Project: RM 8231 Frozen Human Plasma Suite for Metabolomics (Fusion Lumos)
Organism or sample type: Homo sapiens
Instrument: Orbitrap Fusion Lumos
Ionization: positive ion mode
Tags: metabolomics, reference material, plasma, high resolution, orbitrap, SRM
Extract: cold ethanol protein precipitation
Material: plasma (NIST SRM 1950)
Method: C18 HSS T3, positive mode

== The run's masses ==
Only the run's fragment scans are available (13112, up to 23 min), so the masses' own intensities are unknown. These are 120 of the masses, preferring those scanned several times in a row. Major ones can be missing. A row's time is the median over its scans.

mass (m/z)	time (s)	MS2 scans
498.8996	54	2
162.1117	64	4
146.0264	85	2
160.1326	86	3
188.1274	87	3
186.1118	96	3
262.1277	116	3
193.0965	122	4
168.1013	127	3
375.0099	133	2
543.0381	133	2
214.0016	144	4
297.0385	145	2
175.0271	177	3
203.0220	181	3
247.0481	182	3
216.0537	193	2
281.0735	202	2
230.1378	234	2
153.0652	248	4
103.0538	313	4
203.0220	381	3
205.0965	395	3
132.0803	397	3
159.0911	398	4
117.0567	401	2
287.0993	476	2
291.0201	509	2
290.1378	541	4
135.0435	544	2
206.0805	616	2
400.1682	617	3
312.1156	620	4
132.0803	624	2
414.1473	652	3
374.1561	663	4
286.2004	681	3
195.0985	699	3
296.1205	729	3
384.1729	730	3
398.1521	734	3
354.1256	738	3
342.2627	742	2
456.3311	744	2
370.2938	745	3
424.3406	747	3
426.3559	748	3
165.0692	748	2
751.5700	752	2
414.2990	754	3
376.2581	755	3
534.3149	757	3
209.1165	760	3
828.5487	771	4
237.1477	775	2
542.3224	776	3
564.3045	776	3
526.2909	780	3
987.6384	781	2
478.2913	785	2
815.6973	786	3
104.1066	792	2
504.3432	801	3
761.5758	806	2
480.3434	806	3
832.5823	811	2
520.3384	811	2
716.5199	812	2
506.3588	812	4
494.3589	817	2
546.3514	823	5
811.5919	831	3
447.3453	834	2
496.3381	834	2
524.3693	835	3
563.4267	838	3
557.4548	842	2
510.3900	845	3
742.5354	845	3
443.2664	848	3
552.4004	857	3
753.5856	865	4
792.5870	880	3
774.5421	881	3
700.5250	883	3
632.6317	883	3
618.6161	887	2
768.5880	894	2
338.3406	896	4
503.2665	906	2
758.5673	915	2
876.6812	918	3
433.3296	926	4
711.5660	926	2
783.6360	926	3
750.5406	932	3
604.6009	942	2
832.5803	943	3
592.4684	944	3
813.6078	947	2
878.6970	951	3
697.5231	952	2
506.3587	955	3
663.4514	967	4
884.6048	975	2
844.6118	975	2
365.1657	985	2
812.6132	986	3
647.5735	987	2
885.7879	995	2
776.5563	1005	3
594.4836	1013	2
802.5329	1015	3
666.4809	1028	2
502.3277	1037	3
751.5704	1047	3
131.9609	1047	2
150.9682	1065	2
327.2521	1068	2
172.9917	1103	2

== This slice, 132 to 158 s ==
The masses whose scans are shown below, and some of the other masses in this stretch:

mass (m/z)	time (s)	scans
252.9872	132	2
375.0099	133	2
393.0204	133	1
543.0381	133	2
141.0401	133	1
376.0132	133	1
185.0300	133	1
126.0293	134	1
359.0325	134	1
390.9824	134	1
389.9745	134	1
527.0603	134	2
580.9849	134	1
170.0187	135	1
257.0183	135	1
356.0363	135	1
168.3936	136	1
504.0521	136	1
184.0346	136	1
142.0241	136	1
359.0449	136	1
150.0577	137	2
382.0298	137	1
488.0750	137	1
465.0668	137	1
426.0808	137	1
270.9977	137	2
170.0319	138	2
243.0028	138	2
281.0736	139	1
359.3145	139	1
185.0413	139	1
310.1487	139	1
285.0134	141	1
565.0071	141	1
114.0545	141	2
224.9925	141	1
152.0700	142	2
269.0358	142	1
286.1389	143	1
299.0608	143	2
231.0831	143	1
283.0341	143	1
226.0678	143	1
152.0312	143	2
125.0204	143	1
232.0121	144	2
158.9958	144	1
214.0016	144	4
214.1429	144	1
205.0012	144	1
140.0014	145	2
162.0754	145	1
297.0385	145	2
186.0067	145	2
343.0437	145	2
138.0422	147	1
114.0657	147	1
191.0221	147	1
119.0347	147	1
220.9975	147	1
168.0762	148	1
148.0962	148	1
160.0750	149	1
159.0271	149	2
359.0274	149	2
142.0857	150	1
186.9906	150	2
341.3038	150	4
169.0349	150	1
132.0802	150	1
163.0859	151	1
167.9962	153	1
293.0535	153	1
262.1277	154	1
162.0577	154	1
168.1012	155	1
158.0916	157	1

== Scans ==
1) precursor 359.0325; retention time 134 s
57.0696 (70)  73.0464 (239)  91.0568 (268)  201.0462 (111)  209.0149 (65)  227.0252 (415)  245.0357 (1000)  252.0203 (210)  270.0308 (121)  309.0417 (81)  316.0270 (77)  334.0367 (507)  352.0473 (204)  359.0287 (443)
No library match. No confident formula. By mass alone: 57.0696 C4H9+.

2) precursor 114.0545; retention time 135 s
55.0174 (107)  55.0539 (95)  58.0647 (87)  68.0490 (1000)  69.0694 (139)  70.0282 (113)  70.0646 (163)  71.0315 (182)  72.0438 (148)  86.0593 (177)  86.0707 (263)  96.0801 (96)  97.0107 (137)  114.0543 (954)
C5H8NO2+; most likely C5H7NO2 as [M+H]+. No structure assigned. Confidence 0.87.
Annotated peaks: m/z 55.0174 C3H3O+ loss of C2H5NO; m/z 55.0539 C4H7+ loss of CHNO2; m/z 58.0647 C3H8N+ loss of C2O2; m/z 68.0490 C4H6N+ loss of CH2O2; m/z 70.0282 C3H4NO+ loss of C2H4O; m/z 70.0646 C4H8N+ loss of CO2; m/z 72.0438 C3H6NO+ loss of C2H2O; m/z 86.0593 C4H8NO+ loss of CO; m/z 114.0543 precursor

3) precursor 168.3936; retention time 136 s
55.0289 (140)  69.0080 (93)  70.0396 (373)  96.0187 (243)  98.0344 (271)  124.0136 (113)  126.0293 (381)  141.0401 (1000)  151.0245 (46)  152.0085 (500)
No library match. No confident formula.

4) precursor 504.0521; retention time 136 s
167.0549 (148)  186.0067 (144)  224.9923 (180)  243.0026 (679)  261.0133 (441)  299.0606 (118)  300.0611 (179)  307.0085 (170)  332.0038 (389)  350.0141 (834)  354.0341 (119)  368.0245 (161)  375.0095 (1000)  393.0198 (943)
Likely siloxane background ion. A better scan would help confirm this. Confidence 0.93.

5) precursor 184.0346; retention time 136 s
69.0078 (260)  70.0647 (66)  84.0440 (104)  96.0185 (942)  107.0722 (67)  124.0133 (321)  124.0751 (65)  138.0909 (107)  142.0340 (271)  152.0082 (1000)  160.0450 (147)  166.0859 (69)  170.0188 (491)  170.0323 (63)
C6H6N3O4+; most likely C6H5N3O4 as [M+H]+. No structure assigned. Confidence 0.85.
Annotated peaks: m/z 69.0078 C2HN2O+; m/z 84.0440 C4H6NO+ loss of C2N2O3; m/z 96.0185 C3H2N3O+ loss of C3H4O3; m/z 124.0133 C4H2N3O2+ loss of C2H4O2; m/z 170.0188 C5H4N3O4+ loss of CH2

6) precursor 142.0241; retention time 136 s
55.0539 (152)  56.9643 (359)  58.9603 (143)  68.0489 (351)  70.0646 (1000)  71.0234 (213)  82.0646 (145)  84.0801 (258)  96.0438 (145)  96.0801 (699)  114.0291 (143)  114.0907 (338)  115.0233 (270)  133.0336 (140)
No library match. No confident formula. Losses from the precursor: CO to 114.0291. By mass alone: 71.0234 C2H3N2O+.

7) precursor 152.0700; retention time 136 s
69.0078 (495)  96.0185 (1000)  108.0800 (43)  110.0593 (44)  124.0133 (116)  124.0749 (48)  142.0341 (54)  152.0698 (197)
Composition C8H10NO2+; not identified further. A better scan would help confirm this. Some main peaks are unassigned, so the spectrum may be mixed.

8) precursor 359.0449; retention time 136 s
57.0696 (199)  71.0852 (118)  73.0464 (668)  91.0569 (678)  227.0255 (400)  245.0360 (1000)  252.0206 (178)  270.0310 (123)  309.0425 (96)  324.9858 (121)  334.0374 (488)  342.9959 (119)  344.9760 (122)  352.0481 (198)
Tentative composition C10H8N8NaO6+. Another ion of the same compound would help confirm this.

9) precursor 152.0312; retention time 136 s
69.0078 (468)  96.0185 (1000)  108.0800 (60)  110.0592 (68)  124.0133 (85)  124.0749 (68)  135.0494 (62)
Composition C5H7NNaO3+; not identified further. Another ion of the same compound would help confirm this.

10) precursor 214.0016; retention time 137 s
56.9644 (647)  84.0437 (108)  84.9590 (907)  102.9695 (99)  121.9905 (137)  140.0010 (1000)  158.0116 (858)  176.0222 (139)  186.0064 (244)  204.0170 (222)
Reads as calcium adduct ion (CaC6H8NO5+). Confidence 0.79.

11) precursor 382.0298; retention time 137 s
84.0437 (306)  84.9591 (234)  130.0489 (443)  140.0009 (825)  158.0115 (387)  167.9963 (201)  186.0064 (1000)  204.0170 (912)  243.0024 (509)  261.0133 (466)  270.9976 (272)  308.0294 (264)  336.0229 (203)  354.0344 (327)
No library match. No confident formula. Losses from the precursor: CO to 354.0344, CH2O2 to 336.0229, C2H2O3 to 308.0294. By mass alone: 130.0489 C5H8NO3+, 84.0437 C4H6NO+. Often a marker: 84.0437 (glutamate or glutamine fragment); isomers are possible.

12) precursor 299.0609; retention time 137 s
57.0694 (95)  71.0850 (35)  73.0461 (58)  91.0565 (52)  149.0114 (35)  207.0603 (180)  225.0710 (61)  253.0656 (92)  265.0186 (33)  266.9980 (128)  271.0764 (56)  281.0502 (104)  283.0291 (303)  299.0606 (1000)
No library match. No confident formula. Losses from the precursor: H2O to 281.0502. By mass alone: 71.0850 C5H11+, 57.0694 C4H9+.

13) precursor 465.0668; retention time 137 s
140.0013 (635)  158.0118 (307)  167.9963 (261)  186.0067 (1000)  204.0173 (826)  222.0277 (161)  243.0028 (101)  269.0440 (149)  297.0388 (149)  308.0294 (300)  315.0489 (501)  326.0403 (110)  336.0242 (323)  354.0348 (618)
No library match. No confident formula. Losses from the precursor: C5H7NO3 to 336.0242.

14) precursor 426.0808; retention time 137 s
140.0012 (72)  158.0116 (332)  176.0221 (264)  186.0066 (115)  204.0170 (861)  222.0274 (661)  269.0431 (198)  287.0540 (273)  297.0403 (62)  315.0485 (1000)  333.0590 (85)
Likely metal adduct ion. Confidence 0.50.

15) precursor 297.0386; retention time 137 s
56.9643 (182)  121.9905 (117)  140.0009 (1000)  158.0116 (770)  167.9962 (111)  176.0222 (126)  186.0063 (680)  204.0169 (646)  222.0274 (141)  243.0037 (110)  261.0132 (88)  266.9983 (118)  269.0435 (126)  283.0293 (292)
Reads as calcium adduct ion (CaC10H13N2O6+). Confidence 0.70.

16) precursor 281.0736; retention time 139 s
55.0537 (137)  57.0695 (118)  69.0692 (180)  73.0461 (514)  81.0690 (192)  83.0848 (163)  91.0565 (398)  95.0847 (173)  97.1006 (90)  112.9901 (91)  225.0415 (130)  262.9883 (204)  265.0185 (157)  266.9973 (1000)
Likely siloxane background ion. Confidence 0.95.

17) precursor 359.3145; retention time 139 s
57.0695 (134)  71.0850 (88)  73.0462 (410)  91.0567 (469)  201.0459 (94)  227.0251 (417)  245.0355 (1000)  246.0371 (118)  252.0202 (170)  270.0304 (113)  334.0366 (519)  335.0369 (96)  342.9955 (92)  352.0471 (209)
Composition C21H43O4+; not identified further. Some main peaks are unassigned, so the spectrum may be mixed.

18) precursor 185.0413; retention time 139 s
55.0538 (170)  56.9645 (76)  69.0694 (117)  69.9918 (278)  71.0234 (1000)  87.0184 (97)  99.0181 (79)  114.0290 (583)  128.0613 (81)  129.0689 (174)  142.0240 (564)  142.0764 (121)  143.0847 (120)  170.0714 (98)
Tentative composition C6H10NaO5+. Another ion of the same compound would help confirm this.

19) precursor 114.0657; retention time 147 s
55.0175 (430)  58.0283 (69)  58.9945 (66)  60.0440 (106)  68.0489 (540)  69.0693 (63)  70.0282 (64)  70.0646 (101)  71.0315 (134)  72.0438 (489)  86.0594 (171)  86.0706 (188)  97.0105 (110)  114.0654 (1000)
C4H8N3O+; most likely C4H7N3O as [M+H]+. No structure assigned. Confidence 0.71.
Candidates, with the chance of each: Creatinine, CN1CC(=O)NC1=N as [M+H]+: 0.15; Creatine, CN(CC(=O)O)C(=N)N as [M+H-H2O]+: 0.08; other: 0.77
Annotated peaks: m/z 55.0175 C3H3O+ loss of CH5N3; m/z 58.0283 C2H4NO+ loss of C2H4N2; m/z 60.0440 C2H6NO+ loss of C2H2N2; m/z 70.0282 C3H4NO+ loss of CH4N2; m/z 72.0438 C3H6NO+ loss of CH2N2; m/z 86.0706 C3H8N3+ loss of CO; m/z 114.0654 precursor

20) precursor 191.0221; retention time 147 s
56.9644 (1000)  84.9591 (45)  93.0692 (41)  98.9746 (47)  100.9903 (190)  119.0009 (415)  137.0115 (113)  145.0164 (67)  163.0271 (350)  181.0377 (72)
Reads as calcium adduct ion (CaC5H11O5+). Confidence 0.77.

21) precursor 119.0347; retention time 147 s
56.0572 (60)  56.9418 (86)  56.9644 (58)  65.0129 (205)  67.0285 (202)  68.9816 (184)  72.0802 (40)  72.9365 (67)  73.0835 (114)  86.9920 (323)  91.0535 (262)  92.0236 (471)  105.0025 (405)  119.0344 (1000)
Composition C5H3N4+; not identified further. Another ion of the same compound would help confirm this.

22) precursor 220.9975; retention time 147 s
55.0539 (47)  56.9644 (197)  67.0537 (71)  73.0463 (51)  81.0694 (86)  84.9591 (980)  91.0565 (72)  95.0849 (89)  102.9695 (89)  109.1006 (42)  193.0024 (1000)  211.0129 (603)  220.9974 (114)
Reads as calcium adduct ion (CaC6H5N4O3+). Confidence 0.55.

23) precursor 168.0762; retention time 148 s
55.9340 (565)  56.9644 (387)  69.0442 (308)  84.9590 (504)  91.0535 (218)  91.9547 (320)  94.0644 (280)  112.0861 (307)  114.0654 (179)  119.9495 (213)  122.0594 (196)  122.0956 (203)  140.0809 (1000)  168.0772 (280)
Composition C7H10N3O2+; not identified further. Another ion of the same compound would help confirm this.

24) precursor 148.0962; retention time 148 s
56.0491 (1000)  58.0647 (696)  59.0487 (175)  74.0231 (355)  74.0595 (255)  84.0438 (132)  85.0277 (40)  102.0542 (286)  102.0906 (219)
Composition C6H14NO3+; not identified further. Confidence 1.00. Class: Carboxylic acids and derivatives.
Annotated peaks: m/z 56.0491 C3H6N+ loss of C3H8O3; m/z 58.0647 C3H8N+ loss of C3H6O3; m/z 59.0487 C3H7O+ loss of C3H7NO2; m/z 74.0231 C2H4NO2+ loss of C4H10O; m/z 74.0595 C3H8NO+ loss of C3H6O2; m/z 84.0438 C4H6NO+; m/z 85.0277 C4H5O2+; m/z 102.0542 C4H8NO2+ loss of C2H6O; m/z 102.0906 C5H12NO+ loss of CH2O2

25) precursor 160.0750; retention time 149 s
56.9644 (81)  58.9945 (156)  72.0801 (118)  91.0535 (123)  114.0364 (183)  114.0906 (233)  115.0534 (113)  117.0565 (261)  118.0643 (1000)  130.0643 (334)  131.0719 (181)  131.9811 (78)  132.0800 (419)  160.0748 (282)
C10H10NO+; most likely C10H9NO as [M+H]+. No structure assigned. Confidence 0.97. Class: Indoles and derivatives.
Candidates for C10H9NO [M+H]+, with the chance of each: Indole-3-acetaldehyde, O=CCc1c[nH]c2ccccc12: 0.37; other: 0.63
Annotated peaks: m/z 91.0535 C7H7+ loss of C3H3NO; m/z 115.0534 C9H7+ loss of CH3NO; m/z 117.0565 C8H7N+•; m/z 118.0643 C8H8N+ loss of C2H2O; m/z 130.0643 C9H8N+ loss of CH2O; m/z 131.0719 C9H9N+•; m/z 132.0800 C9H10N+ loss of CO; m/z 160.0748 precursor

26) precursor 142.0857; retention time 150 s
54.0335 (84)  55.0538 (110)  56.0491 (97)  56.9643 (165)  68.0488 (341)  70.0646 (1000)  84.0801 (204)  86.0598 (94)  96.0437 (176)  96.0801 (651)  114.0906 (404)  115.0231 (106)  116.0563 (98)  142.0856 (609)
Composition C7H12NO2+; not identified further. May be an in-source fragment. Confidence 0.99.
Annotated peaks: m/z 54.0335 C3H4N+ loss of C4H8O2; m/z 55.0538 C4H7+ loss of C3H5NO2; m/z 56.0491 C3H6N+ loss of C4H6O2; m/z 68.0488 C4H6N+ loss of C3H6O2; m/z 70.0646 C4H8N+ loss of C3H4O2; m/z 84.0801 C5H10N+ loss of C2H2O2; m/z 86.0598 C4H8NO+ loss of C3H4O; m/z 96.0437 C5H6NO+ loss of C2H6O; m/z 96.0801 C6H10N+ loss of CH2O2; m/z 114.0906 C6H12NO+ loss of CO; m/z 142.0856 precursor

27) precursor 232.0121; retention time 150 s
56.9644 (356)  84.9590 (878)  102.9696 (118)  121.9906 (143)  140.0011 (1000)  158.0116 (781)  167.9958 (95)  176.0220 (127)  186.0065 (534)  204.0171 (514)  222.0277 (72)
Reads as calcium adduct ion (CaC6H10NO6+). Confidence 0.95.

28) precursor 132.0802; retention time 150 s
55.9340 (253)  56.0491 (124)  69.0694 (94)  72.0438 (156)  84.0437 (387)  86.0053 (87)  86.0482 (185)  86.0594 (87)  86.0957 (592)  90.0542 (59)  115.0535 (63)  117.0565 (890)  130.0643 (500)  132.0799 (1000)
Composition C9H10N+; not identified further.

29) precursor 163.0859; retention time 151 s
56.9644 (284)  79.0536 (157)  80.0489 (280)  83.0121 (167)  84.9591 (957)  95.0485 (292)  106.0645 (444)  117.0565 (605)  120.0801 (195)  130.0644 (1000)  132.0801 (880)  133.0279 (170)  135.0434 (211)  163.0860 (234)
Tentative composition C9H11N2O+.

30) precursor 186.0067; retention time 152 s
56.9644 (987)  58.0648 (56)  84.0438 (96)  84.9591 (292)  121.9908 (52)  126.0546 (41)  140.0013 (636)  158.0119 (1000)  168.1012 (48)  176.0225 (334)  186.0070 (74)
Reads as calcium adduct ion (CaC5H8NO4+). Confidence 0.73.

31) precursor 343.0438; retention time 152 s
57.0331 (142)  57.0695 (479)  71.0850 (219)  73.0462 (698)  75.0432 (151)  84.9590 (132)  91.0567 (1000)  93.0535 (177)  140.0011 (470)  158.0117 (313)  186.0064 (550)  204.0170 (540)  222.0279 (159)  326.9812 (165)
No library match. No confident formula. By mass alone: 93.0535 C3H9O3+, 75.0432 C3H7O2+, 71.0850 C5H11+, 57.0695 C4H9+, 57.0331 C3H5O+.

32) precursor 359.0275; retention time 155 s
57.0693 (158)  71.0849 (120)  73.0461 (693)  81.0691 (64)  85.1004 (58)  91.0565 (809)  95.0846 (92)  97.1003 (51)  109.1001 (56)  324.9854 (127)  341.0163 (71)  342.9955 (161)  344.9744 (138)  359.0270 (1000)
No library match. No confident formula. By mass alone: 109.1001 C8H13+, 97.1003 C7H13+, 95.0846 C7H11+, 85.1004 C6H13+, 81.0691 C6H9+, 71.0849 C5H11+, 57.0693 C4H9+.

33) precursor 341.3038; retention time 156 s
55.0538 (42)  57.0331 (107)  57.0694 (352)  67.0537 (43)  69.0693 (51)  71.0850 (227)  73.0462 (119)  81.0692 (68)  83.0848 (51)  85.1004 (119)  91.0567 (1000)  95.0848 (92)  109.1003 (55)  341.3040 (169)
Composition C21H41O3+; not identified further. Some main peaks are unassigned, so the spectrum may be mixed.

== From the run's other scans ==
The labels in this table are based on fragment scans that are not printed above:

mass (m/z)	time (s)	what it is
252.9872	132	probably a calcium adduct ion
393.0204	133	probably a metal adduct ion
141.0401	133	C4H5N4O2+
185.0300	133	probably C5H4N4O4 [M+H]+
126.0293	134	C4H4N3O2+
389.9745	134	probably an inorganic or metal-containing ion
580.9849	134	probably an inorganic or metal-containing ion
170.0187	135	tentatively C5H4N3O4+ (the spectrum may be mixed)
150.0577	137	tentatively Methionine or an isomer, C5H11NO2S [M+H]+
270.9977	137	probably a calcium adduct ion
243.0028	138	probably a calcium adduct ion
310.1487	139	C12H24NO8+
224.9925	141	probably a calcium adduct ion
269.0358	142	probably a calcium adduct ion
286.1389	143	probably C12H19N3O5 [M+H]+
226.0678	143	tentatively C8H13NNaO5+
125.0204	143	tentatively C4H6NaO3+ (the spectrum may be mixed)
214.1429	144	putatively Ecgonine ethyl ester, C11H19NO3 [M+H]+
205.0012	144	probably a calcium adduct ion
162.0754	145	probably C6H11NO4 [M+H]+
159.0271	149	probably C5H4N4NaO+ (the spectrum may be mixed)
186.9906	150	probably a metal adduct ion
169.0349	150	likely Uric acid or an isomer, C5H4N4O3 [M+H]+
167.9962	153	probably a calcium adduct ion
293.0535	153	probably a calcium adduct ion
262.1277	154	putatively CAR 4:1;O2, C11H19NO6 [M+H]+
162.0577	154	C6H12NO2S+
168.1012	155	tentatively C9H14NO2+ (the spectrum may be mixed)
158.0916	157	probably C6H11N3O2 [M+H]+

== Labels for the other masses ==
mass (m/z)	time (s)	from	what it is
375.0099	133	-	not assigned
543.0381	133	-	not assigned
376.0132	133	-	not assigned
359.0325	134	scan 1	not assigned
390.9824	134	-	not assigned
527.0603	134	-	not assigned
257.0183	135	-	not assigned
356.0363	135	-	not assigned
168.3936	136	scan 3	not assigned
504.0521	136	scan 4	probably a siloxane background ion
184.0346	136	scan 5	probably C6H5N3O4 [M+H]+
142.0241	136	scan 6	not assigned
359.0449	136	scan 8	tentatively C10H8N8NaO6+
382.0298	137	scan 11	not assigned
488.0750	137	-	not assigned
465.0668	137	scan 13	not assigned
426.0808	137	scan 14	probably a metal adduct ion
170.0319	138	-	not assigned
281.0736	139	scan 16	probably a siloxane background ion
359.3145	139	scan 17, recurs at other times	probably C21H43O4+ (the spectrum may be mixed) (perhaps background, or a peak's tail)
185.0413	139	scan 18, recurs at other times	tentatively C6H10NaO5+ (perhaps background, or a peak's tail)
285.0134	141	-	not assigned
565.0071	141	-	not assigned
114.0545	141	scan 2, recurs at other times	probably C5H7NO2 [M+H]+ (perhaps background, or a peak's tail)
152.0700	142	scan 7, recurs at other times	probably C8H10NO2+ (the spectrum may be mixed) (perhaps background, or a peak's tail)
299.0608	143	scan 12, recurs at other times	not assigned (perhaps background, or a peak's tail)
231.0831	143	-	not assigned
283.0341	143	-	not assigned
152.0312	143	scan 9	probably C5H7NNaO3+
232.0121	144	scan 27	probably a calcium adduct ion
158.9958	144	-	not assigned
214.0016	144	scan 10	probably a calcium adduct ion
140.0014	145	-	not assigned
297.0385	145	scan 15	probably a calcium adduct ion
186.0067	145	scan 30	probably a calcium adduct ion
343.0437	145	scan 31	not assigned
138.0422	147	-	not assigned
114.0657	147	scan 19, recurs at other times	probably C4H7N3O [M+H]+ (perhaps background, or a peak's tail)
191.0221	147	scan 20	probably a calcium adduct ion
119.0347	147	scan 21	probably C5H3N4+
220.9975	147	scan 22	probably a calcium adduct ion
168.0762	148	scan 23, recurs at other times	probably C7H10N3O2+ (perhaps background, or a peak's tail)
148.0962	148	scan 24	C6H14NO3+
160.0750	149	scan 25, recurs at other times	probably C10H9NO [M+H]+ (perhaps background, or a peak's tail)
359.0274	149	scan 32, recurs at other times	not assigned (perhaps background, or a peak's tail)
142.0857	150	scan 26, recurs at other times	C7H12NO2+ (perhaps background, or a peak's tail)
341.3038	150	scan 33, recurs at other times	probably C21H41O3+ (the spectrum may be mixed) (perhaps background, or a peak's tail)
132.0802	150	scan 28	probably C9H10N+
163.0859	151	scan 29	tentatively C9H11N2O+